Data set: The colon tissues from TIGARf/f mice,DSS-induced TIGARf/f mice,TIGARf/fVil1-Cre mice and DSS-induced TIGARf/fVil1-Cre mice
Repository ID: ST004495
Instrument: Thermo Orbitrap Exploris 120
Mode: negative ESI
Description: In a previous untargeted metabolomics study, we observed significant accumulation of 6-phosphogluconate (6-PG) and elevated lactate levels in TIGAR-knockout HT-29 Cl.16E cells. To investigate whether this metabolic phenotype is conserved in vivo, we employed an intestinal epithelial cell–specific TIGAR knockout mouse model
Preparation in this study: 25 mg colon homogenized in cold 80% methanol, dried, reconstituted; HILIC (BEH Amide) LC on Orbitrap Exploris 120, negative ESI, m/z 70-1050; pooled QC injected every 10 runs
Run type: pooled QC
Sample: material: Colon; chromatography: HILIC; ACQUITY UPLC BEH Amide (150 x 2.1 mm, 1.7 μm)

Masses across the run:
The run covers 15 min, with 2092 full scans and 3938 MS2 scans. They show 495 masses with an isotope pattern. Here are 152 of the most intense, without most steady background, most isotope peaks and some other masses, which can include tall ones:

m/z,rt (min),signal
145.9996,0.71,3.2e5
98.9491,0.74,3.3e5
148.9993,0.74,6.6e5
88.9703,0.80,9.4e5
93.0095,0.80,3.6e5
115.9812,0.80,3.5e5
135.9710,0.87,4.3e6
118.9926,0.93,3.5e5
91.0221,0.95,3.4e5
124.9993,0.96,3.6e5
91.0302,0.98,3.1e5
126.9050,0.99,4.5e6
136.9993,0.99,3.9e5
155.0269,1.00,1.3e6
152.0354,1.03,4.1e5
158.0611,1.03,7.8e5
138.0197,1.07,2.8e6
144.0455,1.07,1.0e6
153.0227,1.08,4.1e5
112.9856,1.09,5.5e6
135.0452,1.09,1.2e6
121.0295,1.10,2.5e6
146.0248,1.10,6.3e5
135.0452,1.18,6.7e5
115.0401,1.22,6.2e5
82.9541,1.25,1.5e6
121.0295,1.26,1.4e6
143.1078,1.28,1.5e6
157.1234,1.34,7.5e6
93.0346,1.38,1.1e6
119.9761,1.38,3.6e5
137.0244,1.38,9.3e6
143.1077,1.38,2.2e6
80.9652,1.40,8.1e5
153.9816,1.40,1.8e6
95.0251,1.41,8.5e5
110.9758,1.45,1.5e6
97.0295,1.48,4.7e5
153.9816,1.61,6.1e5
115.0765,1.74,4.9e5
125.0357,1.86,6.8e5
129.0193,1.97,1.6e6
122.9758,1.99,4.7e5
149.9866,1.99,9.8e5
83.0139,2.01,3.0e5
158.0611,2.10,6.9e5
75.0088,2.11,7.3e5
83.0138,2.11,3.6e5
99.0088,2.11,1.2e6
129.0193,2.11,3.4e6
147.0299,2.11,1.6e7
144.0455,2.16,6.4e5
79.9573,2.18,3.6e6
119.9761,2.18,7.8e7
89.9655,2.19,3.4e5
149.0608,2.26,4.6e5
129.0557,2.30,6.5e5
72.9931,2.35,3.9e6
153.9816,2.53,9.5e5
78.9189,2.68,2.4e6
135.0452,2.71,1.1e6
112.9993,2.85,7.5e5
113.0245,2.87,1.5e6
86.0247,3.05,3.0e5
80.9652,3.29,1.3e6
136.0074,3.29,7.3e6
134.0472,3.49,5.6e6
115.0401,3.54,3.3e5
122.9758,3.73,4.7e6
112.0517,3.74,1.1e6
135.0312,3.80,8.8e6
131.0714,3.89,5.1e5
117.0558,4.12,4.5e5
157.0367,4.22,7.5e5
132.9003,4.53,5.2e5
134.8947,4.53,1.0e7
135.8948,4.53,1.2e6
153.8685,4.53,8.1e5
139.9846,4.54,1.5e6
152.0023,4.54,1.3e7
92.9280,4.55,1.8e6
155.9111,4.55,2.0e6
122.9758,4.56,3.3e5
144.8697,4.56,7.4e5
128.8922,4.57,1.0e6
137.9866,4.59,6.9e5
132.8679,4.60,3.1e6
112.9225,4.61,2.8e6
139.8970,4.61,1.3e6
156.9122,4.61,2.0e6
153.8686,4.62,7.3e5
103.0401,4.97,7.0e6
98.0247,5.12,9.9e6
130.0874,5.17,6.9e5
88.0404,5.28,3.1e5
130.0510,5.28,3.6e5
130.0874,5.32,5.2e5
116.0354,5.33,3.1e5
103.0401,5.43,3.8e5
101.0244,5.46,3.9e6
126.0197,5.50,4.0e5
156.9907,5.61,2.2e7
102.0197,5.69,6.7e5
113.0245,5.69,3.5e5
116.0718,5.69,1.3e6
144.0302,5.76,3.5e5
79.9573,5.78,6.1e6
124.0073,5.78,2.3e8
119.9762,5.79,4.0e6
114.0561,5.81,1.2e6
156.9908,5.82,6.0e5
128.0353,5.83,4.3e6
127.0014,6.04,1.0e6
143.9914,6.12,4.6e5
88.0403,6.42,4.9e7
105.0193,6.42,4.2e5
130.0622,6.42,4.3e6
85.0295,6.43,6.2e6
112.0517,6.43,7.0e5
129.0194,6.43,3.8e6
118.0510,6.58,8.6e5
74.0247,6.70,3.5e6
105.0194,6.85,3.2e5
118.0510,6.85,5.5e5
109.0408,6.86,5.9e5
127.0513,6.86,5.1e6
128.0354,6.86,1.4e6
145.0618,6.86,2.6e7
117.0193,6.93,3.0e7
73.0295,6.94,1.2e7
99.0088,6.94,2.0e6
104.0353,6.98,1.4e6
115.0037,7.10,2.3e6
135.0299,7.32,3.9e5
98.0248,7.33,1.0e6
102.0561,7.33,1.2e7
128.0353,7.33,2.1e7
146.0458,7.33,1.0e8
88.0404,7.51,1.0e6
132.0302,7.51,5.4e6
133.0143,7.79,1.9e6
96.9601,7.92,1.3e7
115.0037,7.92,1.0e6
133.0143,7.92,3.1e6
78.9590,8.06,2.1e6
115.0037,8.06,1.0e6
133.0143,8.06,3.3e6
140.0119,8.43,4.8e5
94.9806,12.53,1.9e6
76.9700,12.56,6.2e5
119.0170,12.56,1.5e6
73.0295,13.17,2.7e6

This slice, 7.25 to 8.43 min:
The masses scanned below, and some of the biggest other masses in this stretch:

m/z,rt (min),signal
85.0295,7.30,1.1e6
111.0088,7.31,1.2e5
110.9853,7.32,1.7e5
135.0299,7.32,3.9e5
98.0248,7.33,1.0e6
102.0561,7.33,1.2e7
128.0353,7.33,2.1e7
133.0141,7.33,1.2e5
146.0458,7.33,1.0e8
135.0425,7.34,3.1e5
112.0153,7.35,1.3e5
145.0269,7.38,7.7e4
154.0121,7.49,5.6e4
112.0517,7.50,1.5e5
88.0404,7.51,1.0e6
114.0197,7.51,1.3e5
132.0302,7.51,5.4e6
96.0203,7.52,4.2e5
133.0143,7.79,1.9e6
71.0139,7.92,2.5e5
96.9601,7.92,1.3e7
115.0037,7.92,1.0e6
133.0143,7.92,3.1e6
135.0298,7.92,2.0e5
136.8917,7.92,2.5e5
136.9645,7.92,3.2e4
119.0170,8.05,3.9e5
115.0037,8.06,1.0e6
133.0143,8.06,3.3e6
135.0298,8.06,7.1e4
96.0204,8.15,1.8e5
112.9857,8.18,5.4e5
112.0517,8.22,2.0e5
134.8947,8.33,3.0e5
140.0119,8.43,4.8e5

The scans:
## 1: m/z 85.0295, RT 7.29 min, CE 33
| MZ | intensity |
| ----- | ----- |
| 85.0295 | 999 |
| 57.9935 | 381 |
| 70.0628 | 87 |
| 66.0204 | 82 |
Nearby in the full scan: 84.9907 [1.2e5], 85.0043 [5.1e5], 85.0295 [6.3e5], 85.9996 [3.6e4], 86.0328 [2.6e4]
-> Tentative composition C4H5O2-. The spectrum may be mixed.

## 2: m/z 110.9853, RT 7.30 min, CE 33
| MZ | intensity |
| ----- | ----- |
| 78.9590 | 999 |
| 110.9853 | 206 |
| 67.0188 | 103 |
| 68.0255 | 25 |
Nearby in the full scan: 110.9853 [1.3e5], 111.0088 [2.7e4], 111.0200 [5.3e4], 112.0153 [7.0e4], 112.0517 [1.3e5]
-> [M-H]- of CH5O4P, probably Methyl dihydrogen phosphate, COP(=O)(O)O.
Peak assignments:
- 78.9590 O3P- metaphosphate
- 110.9853 precursor
Structure candidates for CH5O4P [M-H]-, most likely first:
- Methyl dihydrogen phosphate, COP(=O)(O)O, p=0.79
- something else, p=0.21

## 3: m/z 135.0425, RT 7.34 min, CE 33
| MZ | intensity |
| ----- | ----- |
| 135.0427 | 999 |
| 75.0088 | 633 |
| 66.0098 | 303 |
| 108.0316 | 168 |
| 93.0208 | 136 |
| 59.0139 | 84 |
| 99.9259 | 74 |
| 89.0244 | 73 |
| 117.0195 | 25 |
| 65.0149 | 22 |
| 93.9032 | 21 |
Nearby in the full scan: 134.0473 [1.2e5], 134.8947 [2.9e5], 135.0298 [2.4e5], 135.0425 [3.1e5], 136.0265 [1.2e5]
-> C4H3N6-; most likely C4H4N6 as [M-H]-. No structure assigned. The spectrum may be mixed.

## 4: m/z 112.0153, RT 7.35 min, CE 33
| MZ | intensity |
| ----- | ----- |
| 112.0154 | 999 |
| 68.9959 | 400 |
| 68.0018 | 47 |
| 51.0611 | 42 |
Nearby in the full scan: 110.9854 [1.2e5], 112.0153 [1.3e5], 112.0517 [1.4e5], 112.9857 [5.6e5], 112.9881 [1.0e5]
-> The ion is C3H2N3O2-. The spectrum may be mixed.

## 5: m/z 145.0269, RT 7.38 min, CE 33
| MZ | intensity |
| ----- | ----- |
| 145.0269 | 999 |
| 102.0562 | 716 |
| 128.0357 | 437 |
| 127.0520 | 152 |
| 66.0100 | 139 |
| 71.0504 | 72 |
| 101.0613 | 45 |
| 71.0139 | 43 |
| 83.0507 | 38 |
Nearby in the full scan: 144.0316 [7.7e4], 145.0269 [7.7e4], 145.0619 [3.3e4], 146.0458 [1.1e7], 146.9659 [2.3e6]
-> By mass alone: 71.0139 C3H3O2-. The spectrum may be mixed.

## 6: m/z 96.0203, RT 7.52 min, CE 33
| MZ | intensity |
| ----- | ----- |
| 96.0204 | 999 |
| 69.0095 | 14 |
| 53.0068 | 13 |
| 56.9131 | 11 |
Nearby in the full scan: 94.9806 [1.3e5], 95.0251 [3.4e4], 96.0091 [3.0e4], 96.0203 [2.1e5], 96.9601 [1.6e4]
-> C3H2N3O-; most likely C3H3N3O as [M-H]-. No structure assigned.

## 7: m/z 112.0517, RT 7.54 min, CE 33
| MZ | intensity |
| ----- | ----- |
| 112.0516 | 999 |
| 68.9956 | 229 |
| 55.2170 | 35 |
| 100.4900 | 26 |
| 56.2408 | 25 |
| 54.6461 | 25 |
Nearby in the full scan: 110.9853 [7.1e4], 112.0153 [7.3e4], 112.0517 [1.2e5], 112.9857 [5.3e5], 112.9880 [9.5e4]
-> Tentative composition C4H6N3O-. This scan alone may not settle the call.

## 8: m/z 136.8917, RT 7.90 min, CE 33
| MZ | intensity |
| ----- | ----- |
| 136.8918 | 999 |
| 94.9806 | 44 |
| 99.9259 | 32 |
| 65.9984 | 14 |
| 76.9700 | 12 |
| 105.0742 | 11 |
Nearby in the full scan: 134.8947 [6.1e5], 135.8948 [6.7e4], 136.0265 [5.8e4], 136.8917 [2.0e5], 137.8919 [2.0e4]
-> Likely inorganic or metal-containing ion.

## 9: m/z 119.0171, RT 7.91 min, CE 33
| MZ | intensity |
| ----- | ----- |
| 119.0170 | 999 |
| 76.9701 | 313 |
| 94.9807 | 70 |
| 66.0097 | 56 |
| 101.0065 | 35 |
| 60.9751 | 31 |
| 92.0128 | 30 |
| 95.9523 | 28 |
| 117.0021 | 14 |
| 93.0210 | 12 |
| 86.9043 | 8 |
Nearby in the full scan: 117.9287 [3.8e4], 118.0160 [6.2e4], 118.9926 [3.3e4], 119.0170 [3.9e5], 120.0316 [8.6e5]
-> Likely inorganic or metal-containing ion.

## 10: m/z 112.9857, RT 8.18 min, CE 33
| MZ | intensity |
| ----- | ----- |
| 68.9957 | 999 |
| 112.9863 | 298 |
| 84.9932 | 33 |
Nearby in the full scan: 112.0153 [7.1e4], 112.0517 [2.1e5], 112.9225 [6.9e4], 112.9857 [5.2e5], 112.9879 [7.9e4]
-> Tentatively Trifluoroacetic acid, O=C(O)C(F)(F)F (C2HF3O2, [M-H]-).
Peak assignments:
- 68.9957 CF3- loss of CO2
- 112.9863 precursor
Structure candidates for C2HF3O2 [M-H]-, most likely first:
- Trifluoroacetic acid, O=C(O)C(F)(F)F, p=0.57
- something else, p=0.43

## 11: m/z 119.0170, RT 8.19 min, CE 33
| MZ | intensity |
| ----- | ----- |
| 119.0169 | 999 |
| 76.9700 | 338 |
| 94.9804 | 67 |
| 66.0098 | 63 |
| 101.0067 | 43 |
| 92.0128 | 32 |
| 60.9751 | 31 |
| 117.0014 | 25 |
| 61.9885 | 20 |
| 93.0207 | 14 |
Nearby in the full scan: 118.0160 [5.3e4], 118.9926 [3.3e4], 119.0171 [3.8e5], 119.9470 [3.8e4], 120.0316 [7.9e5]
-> Likely inorganic or metal-containing ion.

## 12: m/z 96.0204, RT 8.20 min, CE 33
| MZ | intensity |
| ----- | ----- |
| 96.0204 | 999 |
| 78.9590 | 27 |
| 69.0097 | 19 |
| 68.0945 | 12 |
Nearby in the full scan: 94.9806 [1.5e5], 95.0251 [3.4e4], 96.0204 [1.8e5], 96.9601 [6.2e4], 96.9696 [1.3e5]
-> The ion is C3H2N3O-. This scan alone may not settle the call.

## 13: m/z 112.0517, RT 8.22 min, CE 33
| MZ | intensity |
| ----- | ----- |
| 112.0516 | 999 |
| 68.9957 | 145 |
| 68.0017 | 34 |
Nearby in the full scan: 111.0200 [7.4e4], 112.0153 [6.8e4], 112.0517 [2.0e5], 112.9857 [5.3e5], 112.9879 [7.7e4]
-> Tentative composition C4H6N3O-. This scan alone may not settle the call.

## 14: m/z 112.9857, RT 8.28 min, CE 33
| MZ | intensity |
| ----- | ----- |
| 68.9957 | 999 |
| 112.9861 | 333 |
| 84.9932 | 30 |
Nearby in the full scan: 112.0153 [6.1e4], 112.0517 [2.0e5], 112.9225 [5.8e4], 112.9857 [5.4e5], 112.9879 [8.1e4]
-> Tentatively Trifluoroacetic acid, O=C(O)C(F)(F)F (C2HF3O2, [M-H]-).
Peak assignments:
- 68.9957 CF3- loss of CO2
- 112.9861 precursor
Structure candidates for C2HF3O2 [M-H]-, most likely first:
- Trifluoroacetic acid, O=C(O)C(F)(F)F, p=0.57
- something else, p=0.43

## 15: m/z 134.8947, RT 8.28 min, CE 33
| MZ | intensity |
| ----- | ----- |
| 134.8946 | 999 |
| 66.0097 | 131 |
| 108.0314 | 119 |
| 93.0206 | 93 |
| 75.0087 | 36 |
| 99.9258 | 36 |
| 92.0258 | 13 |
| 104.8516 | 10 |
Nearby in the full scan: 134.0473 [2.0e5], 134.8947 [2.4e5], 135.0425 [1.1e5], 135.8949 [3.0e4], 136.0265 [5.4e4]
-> Not annotated.

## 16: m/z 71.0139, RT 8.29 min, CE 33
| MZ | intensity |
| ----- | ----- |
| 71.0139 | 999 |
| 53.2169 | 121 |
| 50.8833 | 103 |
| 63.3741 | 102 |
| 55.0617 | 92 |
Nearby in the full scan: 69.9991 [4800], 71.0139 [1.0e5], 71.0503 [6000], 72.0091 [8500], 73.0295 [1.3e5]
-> The ion is C3H3O2-. Possibly formed in the source.

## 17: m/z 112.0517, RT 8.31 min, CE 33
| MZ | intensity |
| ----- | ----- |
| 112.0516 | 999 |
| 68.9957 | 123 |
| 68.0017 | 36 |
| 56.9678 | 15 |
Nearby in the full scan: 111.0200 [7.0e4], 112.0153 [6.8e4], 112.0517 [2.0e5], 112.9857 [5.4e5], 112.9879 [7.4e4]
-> Tentative composition C4H6N3O-. This scan alone may not settle the call.

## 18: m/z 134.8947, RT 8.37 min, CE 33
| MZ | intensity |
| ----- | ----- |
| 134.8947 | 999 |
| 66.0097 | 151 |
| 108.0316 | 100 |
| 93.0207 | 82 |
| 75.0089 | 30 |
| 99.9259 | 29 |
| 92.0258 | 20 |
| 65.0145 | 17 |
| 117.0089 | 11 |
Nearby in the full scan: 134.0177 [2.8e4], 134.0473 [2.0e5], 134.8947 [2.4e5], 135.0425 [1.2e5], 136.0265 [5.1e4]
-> Not annotated.

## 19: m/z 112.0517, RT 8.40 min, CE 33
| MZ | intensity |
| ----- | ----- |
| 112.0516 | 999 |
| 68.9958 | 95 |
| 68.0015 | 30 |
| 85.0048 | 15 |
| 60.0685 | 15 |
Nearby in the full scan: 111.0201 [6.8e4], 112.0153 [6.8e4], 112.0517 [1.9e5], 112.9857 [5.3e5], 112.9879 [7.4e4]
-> C4H6N3O-; most likely C4H7N3O as [M-H]-. No structure assigned.

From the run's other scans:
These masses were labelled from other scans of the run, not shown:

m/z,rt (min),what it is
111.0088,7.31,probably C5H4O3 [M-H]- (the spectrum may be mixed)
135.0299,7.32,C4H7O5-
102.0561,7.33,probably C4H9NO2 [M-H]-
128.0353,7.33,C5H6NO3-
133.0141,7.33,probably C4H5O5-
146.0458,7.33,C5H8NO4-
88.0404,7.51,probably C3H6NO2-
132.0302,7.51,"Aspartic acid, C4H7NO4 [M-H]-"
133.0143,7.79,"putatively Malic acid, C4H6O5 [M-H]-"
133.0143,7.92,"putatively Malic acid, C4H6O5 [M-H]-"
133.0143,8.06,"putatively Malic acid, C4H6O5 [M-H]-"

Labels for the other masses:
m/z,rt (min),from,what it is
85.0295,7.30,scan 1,tentatively C4H5O2- (the spectrum may be mixed)
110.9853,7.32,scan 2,"likely Methyl dihydrogen phosphate, CH5O4P [M-H]-"
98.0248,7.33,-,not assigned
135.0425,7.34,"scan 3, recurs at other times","probably C4H4N6 [M-H]- (the spectrum may be mixed) (perhaps background, or a peak's tail)"
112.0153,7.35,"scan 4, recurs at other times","probably C3H2N3O2- (the spectrum may be mixed) (perhaps background, or a peak's tail)"
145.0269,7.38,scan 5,not assigned
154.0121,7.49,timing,probably [M+Na-2H]- of the molecule that gives 132.0302 (Aspartic acid)
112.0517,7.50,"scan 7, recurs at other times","tentatively C4H6N3O- (perhaps background, or a peak's tail)"
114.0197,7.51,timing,probably [M-H-H2O]- of the molecule that gives 132.0302 (Aspartic acid)
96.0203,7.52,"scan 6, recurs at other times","probably C3H3N3O [M-H]- (perhaps background, or a peak's tail)"
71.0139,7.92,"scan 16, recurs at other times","probably C3H3O2- (perhaps background, or a peak's tail)"
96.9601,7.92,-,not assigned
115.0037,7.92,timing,probably [M-H-H2O]- of the molecule that gives 133.0143 (putatively Malic acid)
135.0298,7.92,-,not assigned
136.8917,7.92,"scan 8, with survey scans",probably an isotope peak of 134.8947
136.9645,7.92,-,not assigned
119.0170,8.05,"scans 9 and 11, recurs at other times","probably an inorganic or metal-containing ion (perhaps background, or a peak's tail)"
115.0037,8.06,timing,probably [M-H-H2O]- of the molecule that gives 133.0143 (putatively Malic acid)
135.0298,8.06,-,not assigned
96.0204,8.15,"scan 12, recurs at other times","probably C3H2N3O- (perhaps background, or a peak's tail)"
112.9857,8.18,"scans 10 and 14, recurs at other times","tentatively Trifluoroacetic acid, C2HF3O2 [M-H]-, usually a lab contaminant (perhaps background, or a peak's tail)"
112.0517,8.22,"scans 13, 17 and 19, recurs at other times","probably C4H7N3O [M-H]- (perhaps background, or a peak's tail)"
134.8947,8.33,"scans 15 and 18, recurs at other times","not assigned (perhaps background, or a peak's tail)"
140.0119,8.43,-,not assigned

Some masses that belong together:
- At 7.51 min, 3 masses probably come from one molecule, Aspartic acid (C4H7NO4): 132.0302 [M-H]-, 154.0121 [M+Na-2H]- and 114.0197 [M-H-H2O]-.
- At 7.92 min, 2 masses probably come from one molecule, putatively Malic acid (C4H6O5): 133.0143 [M-H]- and 115.0037 [M-H-H2O]-.
- At 8.06 min, 2 masses probably come from one molecule, putatively Malic acid (C4H6O5): 133.0143 [M-H]- and 115.0037 [M-H-H2O]-.